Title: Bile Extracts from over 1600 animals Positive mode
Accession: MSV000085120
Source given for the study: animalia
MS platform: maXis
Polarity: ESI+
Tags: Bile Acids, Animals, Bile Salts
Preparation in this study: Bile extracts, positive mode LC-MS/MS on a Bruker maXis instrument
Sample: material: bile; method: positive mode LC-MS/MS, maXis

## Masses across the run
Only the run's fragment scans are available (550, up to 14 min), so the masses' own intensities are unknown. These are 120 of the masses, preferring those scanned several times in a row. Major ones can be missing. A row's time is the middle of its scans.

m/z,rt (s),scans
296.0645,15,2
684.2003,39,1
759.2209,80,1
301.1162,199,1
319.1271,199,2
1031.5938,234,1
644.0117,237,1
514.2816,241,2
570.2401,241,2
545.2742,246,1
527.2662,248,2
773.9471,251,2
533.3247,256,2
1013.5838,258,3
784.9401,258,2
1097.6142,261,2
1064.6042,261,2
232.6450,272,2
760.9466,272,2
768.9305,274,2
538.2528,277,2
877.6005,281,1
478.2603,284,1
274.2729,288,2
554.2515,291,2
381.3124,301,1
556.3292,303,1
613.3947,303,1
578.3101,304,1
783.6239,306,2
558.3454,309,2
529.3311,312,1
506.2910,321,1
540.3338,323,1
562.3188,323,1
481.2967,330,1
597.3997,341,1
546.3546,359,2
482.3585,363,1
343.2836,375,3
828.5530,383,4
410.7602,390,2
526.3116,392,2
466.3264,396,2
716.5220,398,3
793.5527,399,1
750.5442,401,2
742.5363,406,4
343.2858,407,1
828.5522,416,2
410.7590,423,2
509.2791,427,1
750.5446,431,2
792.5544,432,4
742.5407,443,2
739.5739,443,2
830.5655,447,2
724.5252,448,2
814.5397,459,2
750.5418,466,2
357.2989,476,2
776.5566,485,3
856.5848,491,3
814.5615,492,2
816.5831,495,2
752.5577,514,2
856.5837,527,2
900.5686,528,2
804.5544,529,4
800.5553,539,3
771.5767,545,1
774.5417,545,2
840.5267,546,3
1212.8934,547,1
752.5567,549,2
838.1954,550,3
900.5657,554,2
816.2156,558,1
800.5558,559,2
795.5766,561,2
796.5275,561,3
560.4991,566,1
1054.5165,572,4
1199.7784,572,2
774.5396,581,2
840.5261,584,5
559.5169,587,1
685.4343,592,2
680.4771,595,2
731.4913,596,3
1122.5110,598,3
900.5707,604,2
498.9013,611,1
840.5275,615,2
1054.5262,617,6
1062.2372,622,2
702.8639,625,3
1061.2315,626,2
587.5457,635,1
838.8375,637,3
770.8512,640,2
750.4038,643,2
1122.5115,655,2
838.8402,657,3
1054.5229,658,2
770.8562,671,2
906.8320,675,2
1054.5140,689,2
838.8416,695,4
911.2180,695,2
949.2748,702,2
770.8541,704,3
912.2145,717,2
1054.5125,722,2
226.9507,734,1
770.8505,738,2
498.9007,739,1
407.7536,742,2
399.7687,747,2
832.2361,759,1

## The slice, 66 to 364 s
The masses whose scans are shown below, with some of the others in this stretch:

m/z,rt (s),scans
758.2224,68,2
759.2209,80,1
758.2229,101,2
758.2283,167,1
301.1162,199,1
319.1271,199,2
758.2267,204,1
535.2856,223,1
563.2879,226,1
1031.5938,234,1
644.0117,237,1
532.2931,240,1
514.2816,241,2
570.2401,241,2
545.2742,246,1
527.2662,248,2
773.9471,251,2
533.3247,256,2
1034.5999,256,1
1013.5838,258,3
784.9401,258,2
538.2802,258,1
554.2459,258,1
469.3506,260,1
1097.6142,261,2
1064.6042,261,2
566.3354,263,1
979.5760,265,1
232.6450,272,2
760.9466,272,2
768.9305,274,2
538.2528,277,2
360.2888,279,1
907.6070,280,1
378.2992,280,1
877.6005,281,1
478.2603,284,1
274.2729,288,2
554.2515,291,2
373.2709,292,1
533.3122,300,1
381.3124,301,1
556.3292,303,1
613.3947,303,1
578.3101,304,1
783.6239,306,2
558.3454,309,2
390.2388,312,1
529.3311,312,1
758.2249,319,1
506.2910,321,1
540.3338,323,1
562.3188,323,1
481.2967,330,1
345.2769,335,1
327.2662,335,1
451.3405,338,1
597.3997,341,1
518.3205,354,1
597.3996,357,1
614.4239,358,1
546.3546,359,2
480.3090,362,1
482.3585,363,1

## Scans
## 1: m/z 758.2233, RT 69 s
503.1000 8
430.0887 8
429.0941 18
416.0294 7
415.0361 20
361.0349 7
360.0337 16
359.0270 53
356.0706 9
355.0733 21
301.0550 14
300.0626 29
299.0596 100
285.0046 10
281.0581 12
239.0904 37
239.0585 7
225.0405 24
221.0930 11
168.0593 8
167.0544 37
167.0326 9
Likely siloxane background ion. Estimated probability 0.95.

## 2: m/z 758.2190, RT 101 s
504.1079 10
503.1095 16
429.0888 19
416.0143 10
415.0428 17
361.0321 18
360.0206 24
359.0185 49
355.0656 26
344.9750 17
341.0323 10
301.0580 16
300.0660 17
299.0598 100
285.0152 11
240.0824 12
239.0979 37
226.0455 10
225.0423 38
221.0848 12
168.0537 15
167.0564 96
Likely siloxane background ion. Estimated probability 0.95.

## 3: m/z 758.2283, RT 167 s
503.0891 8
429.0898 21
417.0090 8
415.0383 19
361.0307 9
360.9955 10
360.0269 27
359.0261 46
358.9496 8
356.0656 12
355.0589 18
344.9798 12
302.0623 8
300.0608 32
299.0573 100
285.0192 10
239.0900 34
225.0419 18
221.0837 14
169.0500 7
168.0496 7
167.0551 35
Tentative composition C36H40NO17+. Estimated probability 0.52.
Annotated peaks:
167.0551 C5H11O6+
168.0496 C4H10NO6+
169.0500 C8H9O4+
239.0900 C12H15O5+

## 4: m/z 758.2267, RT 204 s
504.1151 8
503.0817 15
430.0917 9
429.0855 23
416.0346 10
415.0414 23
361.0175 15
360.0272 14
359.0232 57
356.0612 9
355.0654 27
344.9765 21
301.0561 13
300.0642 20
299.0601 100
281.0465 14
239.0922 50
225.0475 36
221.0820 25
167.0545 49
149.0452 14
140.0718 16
Likely siloxane background ion. Estimated probability 0.95.

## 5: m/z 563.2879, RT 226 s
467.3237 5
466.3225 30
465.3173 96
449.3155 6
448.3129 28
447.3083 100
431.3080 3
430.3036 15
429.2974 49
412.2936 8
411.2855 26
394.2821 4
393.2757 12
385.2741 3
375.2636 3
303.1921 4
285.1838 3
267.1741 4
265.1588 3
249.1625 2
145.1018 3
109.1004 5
Tentative composition C27H47O10S+. A better scan would help confirm this. Estimated probability 0.84.
Annotated peaks:
109.1004 C8H13+
429.2974 C24H45O4S+ (C3H2O6 lost)
447.3083 C24H47O5S+ (C3O5 lost)
465.3173 C27H45O6+ (H2O4S lost)

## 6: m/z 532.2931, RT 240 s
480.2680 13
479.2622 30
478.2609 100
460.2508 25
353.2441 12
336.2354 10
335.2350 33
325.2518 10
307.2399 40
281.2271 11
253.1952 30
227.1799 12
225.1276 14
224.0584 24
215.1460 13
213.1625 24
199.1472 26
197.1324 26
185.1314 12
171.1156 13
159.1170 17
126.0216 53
Ion C26H46NO8S+, likely [M+H]+ of C26H45NO8S; structure open. Estimated probability 0.93.
Possible structures for C26H45NO8S [M+H]+ (probability):
CC(CC(O)C(=O)NCCS(=O)(=O)O)C1CCC2C3C(O)CC4CC(O)CCC4(C)C3CC(O)C12C, p=0.45
CC(CC(O)C(=O)NCCS(=O)(=O)O)C1CC(O)C2C3C(O)CC4CC(O)CCC4(C)C3CCC12C, p=0.07
none of these, p=0.48
Annotated peaks:
126.0216 C2H8NO3S+
159.1170 C12H15+
171.1156 C13H15+
185.1314 C14H17+
197.1324 C15H17+
199.1472 C15H19+
213.1625 C16H21+
215.1460 C12H23OS+
224.0584 C7H14NO5S+
307.2399 C23H31+
335.2350 C24H31O+
353.2441 C24H33O2+
460.2508 C26H38NO4S+
478.2609 C26H40NO5S+ (3 H2O lost)

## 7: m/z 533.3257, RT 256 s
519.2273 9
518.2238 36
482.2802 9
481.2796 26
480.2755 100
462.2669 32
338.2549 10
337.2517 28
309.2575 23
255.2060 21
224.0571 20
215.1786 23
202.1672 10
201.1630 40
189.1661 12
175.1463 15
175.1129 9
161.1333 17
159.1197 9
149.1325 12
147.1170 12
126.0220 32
Tentatively CC(CC(O)C(=O)NCCS(=O)(=O)O)C1CCC2C3C(O)CC4CC(O)CCC4(C)C3CCC12C (C26H45NO7S, [M+NH4]+). Estimated probability 0.58.
Possible structures for C26H45NO7S [M+NH4]+ (probability):
CC(CC(O)C(=O)NCCS(=O)(=O)O)C1CCC2C3C(O)CC4CC(O)CCC4(C)C3CCC12C, p=0.58
CC(O)(CCC(=O)NCCS(=O)(=O)O)C1CCC2C3C(O)CC4CC(O)CCC4(C)C3CCC21C (in silico), p=0.03
none of these, p=0.39
Annotated peaks:
126.0220 C2H8NO3S+
147.1170 C11H15+
149.1325 C11H17+
159.1197 C9H19S+
161.1333 C12H17+
175.1463 C13H19+
189.1661 C11H25S+
201.1630 C15H21+
215.1786 C16H23+
255.2060 C14H27N2O2+
462.2669 C26H40NO4S+
480.2755 C26H42NO5S+ (2 H2O + NH3 lost)

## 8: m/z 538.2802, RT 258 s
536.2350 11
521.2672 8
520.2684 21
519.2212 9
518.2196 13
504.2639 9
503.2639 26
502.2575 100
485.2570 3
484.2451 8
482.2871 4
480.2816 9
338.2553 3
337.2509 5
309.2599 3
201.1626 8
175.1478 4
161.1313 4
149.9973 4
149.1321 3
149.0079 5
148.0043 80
Comes out with scan 7, and together they fit one molecule, C26H45NO7S, as [M+NH4]+ there and [M+Na]+ here. So this ion is probably C26H45NNaO7S+.
Annotated peaks:
149.9973 C5H5NNaOS+
480.2816 C26H42NO5S+
520.2684 C26H43NNaO6S+ (H2O lost)

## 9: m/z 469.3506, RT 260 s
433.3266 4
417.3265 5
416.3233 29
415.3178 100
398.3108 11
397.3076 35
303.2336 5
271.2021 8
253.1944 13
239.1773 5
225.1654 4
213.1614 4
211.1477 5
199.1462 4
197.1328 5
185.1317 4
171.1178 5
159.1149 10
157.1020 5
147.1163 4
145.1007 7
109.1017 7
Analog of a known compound (CC(CO)C(O)CCC(C)C1CCC2C3C(O)CC4CC(O)CCC4(C)C3CC(O)C12C); mass difference +15.9949, +O. So [M+H]+ of C27H48O6. Probably an extra oxygen (hydroxylated or oxidized form); the site is not known. The formula is firmer than the structure.
Annotated peaks:
109.1017 C8H13+
145.1007 C11H13+
147.1163 C11H15+
157.1020 C12H13+
159.1149 C12H15+
171.1178 C13H15+
185.1317 C14H17+
199.1462 C15H19+
211.1477 C16H19+
213.1614 C16H21+
225.1654 C17H21+
239.1773 C18H23+
253.1944 C19H25+
397.3076 C27H41O2+
415.3178 C27H43O3+ (3 H2O lost)
433.3266 C27H45O4+ (2 H2O lost)

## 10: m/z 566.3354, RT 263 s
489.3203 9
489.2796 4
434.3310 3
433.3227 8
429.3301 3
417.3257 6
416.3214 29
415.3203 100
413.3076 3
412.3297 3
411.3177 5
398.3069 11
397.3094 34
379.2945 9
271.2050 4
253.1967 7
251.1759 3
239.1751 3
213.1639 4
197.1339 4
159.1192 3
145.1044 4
Ion C27H52NO9S+, likely [M+NH4]+ of C27H48O9S; structure open. Estimated probability 0.91.
Possible structures for C27H48O9S [M+NH4]+ (probability):
5beta-scymnol sulfate, CC(CCC(O)C(CO)COS(=O)(=O)O)C1CCC2C3C(O)CC4CC(O)CCC4(C)C3CC(O)C12C, p=0.17
none of these, p=0.83
Annotated peaks:
145.1044 C8H17S+
213.1639 C16H21+
397.3094 C24H45O2S+ (C3H7NO7 lost)
415.3203 C24H47O3S+ (C3H5NO6 lost)
489.3203 C26H49O6S+ (CH3NO3 lost)

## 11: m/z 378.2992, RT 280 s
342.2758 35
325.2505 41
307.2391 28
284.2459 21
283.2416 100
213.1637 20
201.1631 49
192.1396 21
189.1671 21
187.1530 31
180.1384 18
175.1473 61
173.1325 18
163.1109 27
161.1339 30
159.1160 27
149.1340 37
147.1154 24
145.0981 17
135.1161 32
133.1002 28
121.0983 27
Composition C23H40NO3+; not identified further. Estimated probability 1.00.
Annotated peaks:
133.1002 C10H13+
135.1161 C10H15+
147.1154 C11H15+
149.1340 C11H17+
159.1160 C12H15+
161.1339 C12H17+
163.1109 C11H15O+
173.1325 C13H17+
175.1473 C13H19+
180.1384 C11H18NO+ (C12H22O2 lost)
192.1396 C12H18NO+ (C11H22O2 lost)
201.1631 C15H21+ (C8H19NO3 lost)
283.2416 C21H31+
307.2391 C23H31+
325.2505 C23H33O+ (2 H2O + NH3 lost)
342.2758 C23H36NO+ (2 H2O lost)

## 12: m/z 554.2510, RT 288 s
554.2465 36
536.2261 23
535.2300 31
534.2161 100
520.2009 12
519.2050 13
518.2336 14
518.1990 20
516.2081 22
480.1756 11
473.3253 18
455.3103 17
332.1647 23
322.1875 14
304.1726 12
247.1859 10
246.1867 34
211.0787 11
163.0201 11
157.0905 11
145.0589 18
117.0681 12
Mass differences fit 2 H2O to 518.2336. Fragments with one fitting formula: 145.0589 C5H9N2O3+. Formula: undetermined. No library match.

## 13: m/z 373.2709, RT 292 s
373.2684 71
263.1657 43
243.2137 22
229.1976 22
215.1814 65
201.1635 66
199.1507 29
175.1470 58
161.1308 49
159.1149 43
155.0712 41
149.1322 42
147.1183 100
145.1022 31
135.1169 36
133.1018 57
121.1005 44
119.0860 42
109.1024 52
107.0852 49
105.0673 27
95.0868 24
C24H40O5, [M+H-2H2O]+, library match (level 2). SMILES CC(CC(O)C(=O)O)C1CCC2C3C(O)CC4CC(O)CCC4(C)C3CCC12C No standard was run, so an isomer is possible.
Annotated peaks:
95.0868 C7H11+
107.0852 C8H11+
109.1024 C8H13+
119.0860 C9H11+
121.1005 C9H13+
133.1018 C10H13+
135.1169 C10H15+
145.1022 C11H13+
147.1183 C11H15+
149.1322 C11H17+
155.0712 C8H11O3+
159.1149 C12H15+
161.1308 C12H17+
175.1470 C13H19+ (C11H18O3 lost)
201.1635 C15H21+ (C9H16O3 lost)
215.1814 C16H23+ (C8H14O3 lost)
263.1657 C16H23O3+ (C8H14 lost)
373.2684 C24H37O3+ precursor

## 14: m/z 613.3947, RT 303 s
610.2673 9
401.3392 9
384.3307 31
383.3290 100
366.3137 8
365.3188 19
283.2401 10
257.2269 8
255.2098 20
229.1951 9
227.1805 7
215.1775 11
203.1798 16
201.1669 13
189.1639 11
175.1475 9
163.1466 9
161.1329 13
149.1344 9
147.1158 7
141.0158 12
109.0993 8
Ion C33H57O10+, likely [M+H]+ of C33H56O10; structure open. Estimated probability 0.94. Class: Steroids and steroid derivatives.
Annotated peaks:
109.0993 C8H13+
147.1158 C11H15+
161.1329 C12H17+
163.1466 C12H19+
175.1475 C13H19+
189.1639 C14H21+
203.1798 C15H23+
215.1775 C16H23+
227.1805 C17H23+
229.1951 C17H25+
255.2098 C19H27+
257.2269 C19H29+
283.2401 C21H31+
383.3290 C27H43O+
401.3392 C27H45O2+

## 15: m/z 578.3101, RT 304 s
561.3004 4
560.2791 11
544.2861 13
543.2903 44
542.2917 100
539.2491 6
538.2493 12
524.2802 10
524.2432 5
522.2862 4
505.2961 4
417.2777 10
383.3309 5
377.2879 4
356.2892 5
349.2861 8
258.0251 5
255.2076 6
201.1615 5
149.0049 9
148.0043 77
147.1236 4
Ion C29H49NNaO7S+, likely [M+Na]+ of C29H49NO7S; structure open. Estimated probability 0.93.
Annotated peaks:
356.2892 C22H39NNaO+

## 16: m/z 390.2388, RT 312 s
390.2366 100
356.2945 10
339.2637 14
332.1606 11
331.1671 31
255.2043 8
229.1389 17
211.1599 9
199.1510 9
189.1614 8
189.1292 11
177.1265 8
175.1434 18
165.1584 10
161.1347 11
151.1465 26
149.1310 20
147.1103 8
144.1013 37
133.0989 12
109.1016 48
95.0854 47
Mass differences fit C3H9N to 331.1671. Fragments with one fitting formula: 109.1016 C8H13+. Formula: undetermined. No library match.

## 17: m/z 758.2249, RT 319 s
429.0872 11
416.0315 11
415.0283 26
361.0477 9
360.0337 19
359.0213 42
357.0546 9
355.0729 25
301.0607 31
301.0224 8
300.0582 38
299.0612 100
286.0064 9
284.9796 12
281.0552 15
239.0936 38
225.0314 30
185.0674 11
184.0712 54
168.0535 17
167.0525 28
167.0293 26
Likely siloxane background ion. Estimated probability 0.95.

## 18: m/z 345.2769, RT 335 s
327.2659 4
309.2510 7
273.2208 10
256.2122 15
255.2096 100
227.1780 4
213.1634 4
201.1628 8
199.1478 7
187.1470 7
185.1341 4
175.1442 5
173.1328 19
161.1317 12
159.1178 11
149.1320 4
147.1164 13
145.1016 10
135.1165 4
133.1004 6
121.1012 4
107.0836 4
Composition C23H37O2+; not identified further. Estimated probability 0.99.
Possible structures for C23H36O2 [M+H]+ (probability):
CC(=O)C(C)C1CCC2C3CC=C4CC(O)CCC4(C)C3CCC12C, p=0.19
none of these, p=0.81
Annotated peaks:
107.0836 C8H11+
121.1012 C9H13+
133.1004 C10H13+
145.1016 C11H13+
147.1164 C11H15+ (C12H22O2 lost)
159.1178 C12H15+ (C11H22O2 lost)
161.1317 C12H17+ (C11H20O2 lost)
173.1328 C13H17+ (C10H20O2 lost)
187.1470 C14H19+ (C9H18O2 lost)
199.1478 C15H19+ (C8H18O2 lost)
201.1628 C15H21+ (C8H16O2 lost)
227.1780 C17H23+ (C6H14O2 lost)
255.2096 C19H27+ (C4H10O2 lost)
273.2208 C19H29O+ (C4H8O lost)
327.2659 C23H35O+ (H2O lost)

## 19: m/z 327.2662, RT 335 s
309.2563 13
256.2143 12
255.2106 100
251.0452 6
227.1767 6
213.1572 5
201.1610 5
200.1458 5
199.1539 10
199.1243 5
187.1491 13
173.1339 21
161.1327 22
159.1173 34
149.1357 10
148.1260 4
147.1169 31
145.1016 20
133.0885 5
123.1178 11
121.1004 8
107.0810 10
Composition C23H35O+; not identified further. Estimated probability 1.00.
Possible structures (probability):
CC(=O)C(C)C1CCC2C3CC=C4CC(O)CCC4(C)C3CCC12C as [M+H-H2O]+, p=0.13
CC(=O)C(C)C1CCC2C3CCC4CC(O)CCC4(C)C3CC(O)C12C as [M+H-2H2O]+ (in silico), p=0.11
C=C=CC(O)C1CCC2C3CCC4CC(O)CCC4(C)C3CCC12C as [M+H-H2O]+, p=0.03
none of these, p=0.73
Annotated peaks:
121.1004 C9H13+
123.1178 C9H15+
145.1016 C11H13+ (C12H22O lost)
147.1169 C11H15+ (C12H20O lost)
159.1173 C12H15+ (C11H20O lost)
161.1327 C12H17+ (C11H18O lost)
173.1339 C13H17+ (C10H18O lost)
187.1491 C14H19+ (C9H16O lost)
201.1610 C15H21+ (C8H14O lost)
227.1767 C17H23+ (C6H12O lost)
255.2106 C19H27+ (C4H8O lost)
309.2563 C23H33+ (H2O lost)

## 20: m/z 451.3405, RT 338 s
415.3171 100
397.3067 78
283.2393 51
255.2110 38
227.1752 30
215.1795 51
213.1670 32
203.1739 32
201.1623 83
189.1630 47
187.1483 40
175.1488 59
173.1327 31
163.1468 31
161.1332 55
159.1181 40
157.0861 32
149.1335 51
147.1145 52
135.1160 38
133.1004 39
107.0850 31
C27H46O5, [M+H]+, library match (level 2). SMILES CC(CCC(O)C(C)C(=O)O)C1CCC2C3C(O)CC4CC(O)CCC4(C)C3CCC12C No standard was run, so an isomer is possible.
Annotated peaks:
107.0850 C8H11+
133.1004 C10H13+
135.1160 C10H15+
149.1335 C11H17+
157.0861 C8H13O3+
159.1181 C12H15+
161.1332 C12H17+
163.1468 C12H19+
173.1327 C13H17+
175.1488 C13H19+
187.1483 C14H19+
189.1630 C14H21+
201.1623 C15H21+
215.1795 C16H23+
397.3067 C27H41O2+ (3 H2O lost)
415.3171 C27H43O3+ (2 H2O lost)

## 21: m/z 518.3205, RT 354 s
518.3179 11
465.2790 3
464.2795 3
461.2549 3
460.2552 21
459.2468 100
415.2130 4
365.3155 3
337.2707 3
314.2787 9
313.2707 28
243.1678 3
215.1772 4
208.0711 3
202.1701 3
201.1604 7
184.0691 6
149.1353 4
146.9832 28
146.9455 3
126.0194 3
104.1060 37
Lipid LPC 16:0 (C24H50NO7P, [M+Na]+); chains and positions are not fixed. Estimated probability 0.93.
Annotated peaks:
104.1060 C5H14NO+
313.2707 C19H37O3+
459.2468 C21H41NaO7P+ (C3H9N lost)
518.3179 C24H50NNaO7P+ precursor

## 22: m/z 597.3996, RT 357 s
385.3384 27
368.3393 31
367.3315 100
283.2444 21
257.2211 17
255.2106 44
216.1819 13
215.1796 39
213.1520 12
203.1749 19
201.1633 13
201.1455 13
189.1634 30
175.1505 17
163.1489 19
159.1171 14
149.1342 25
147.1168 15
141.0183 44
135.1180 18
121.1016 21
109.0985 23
Ion C33H57O9+, likely [M+H]+ of C33H56O9; structure open. Estimated probability 0.94.
Annotated peaks:
121.1016 C9H13+
135.1180 C10H15+
141.0183 C6H5O4+
147.1168 C11H15+
159.1171 C12H15+
163.1489 C12H19+
189.1634 C14H21+
201.1633 C15H21+
215.1796 C16H23+
255.2106 C19H27+
283.2444 C21H31+
367.3315 C27H43+

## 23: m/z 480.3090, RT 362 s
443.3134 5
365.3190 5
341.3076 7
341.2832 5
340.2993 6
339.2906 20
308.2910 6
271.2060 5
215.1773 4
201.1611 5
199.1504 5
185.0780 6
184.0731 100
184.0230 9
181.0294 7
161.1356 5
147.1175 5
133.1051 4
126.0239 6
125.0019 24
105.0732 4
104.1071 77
Composition C23H47NO7P+; not identified further. Estimated probability 1.00.
Annotated peaks:
104.1071 C5H14NO+
147.1175 C11H15+
201.1611 C15H21+
215.1773 C16H23+
308.2910 C20H38NO+ (C3H9O6P lost)
339.2906 C21H39O3+ (C2H8NO4P lost)
341.3076 C21H41O3+ (C2H6NO4P lost)
365.3190 C20H46O3P+ (C3HNO4 lost)

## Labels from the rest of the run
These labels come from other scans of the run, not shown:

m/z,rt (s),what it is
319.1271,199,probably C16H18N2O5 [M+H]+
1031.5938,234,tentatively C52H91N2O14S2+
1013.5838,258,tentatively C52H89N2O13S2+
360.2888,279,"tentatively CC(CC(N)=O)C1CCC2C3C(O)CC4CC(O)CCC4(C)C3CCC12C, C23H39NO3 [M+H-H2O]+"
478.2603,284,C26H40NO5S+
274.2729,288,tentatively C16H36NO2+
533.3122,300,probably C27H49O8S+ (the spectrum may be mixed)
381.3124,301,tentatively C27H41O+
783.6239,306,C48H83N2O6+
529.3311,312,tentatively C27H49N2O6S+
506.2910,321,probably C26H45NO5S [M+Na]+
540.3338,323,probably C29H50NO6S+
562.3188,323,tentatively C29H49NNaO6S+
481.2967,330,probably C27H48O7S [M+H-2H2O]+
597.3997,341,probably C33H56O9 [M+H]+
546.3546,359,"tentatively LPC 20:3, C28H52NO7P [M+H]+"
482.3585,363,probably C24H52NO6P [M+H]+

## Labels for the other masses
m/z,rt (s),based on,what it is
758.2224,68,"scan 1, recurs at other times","probably a siloxane background ion (perhaps background, or a peak's tail)"
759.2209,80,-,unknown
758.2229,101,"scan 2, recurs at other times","probably a siloxane background ion (perhaps background, or a peak's tail)"
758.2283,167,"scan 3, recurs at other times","tentatively C36H40NO17+ (perhaps background, or a peak's tail)"
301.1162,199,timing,probably [M+H-H2O]+ of the molecule that gives 319.1271 (C16H18N2O5)
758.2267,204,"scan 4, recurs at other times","probably a siloxane background ion (perhaps background, or a peak's tail)"
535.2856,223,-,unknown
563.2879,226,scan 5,tentatively C27H47O10S+
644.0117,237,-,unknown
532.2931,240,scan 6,probably C26H45NO8S [M+H]+
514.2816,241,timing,probably [M+H-H2O]+ of the molecule that gives 532.2931 (C26H45NO8S)
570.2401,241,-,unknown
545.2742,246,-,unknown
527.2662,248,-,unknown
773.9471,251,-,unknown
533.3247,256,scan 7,"tentatively CC(CC(O)C(=O)NCCS(=O)(=O)O)C1CCC2C3C(O)CC4CC(O)CCC4(C)C3CCC12C, C26H45NO7S [M+NH4]+"
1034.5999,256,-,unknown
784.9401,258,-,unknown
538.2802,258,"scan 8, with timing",probably [M+Na]+ of the molecule that gives 533.3247 (C26H45NO7S)
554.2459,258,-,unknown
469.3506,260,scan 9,probably C27H48O6 [M+H]+
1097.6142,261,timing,probably [2M+H]+ of the molecule that gives 566.3354 (C27H48O9S)
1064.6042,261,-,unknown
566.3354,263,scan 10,probably C27H48O9S [M+NH4]+
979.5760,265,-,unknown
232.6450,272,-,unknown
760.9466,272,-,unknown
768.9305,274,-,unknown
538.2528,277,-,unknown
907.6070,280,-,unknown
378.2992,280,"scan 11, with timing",probably [M+H]+ of the molecule that gives 360.2888 (C23H39NO3)
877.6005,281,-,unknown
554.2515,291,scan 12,unknown
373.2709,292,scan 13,"putatively CC(CC(O)C(=O)O)C1CCC2C3C(O)CC4CC(O)CCC4(C)C3CCC12C, C24H40O5 [M+H-2H2O]+"
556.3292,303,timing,probably [M+H]+ of the molecule that gives 578.3101 (C29H49NO7S)
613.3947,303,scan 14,probably C33H56O10 [M+H]+
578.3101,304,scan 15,probably C29H49NO7S [M+Na]+
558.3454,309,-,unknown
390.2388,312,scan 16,unknown
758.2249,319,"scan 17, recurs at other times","probably a siloxane background ion (perhaps background, or a peak's tail)"
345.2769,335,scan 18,C23H37O2+
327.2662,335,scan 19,C23H35O+
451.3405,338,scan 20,"putatively CC(CCC(O)C(C)C(=O)O)C1CCC2C3C(O)CC4CC(O)CCC4(C)C3CCC12C, C27H46O5 [M+H]+"
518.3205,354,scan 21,"LPC 16:0, C24H50NO7P [M+Na]+"
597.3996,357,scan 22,probably C33H56O9 [M+H]+
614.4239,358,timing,probably [M+NH4]+ of the molecule that gives 597.3996 (C33H56O9)
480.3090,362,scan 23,C23H47NO7P+

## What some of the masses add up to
- At 199 s, 2 masses probably come from one molecule, C16H18N2O5: 319.1271 [M+H]+ and 301.1162 [M+H-H2O]+.
- At 240 s, 2 masses probably come from one molecule, C26H45NO8S: 532.2931 [M+H]+ and 514.2816 [M+H-H2O]+.
- At 256 s, 2 masses probably come from one molecule, tentatively CC(CC(O)C(=O)NCCS(=O)(=O)O)C1CCC2C3C(O)CC4CC(O)CCC4(C)C3CCC12C (C26H45NO7S): 533.3247 [M+NH4]+ and 538.2802 [M+Na]+.
- At 263 s, 2 masses probably come from one molecule, C27H48O9S: 566.3354 [M+NH4]+ and 1097.6142 [2M+H]+.
- At 279 s, 2 masses probably come from one molecule, tentatively CC(CC(N)=O)C1CCC2C3C(O)CC4CC(O)CCC4(C)C3CCC12C (C23H39NO3): 360.2888 [M+H-H2O]+ and 378.2992 [M+H]+.
- At 304 s, 2 masses probably come from one molecule, C29H49NO7S: 578.3101 [M+Na]+ and 556.3292 [M+H]+.
- At 357 s, 2 masses probably come from one molecule, C33H56O9: 597.3996 [M+H]+ and 614.4239 [M+NH4]+.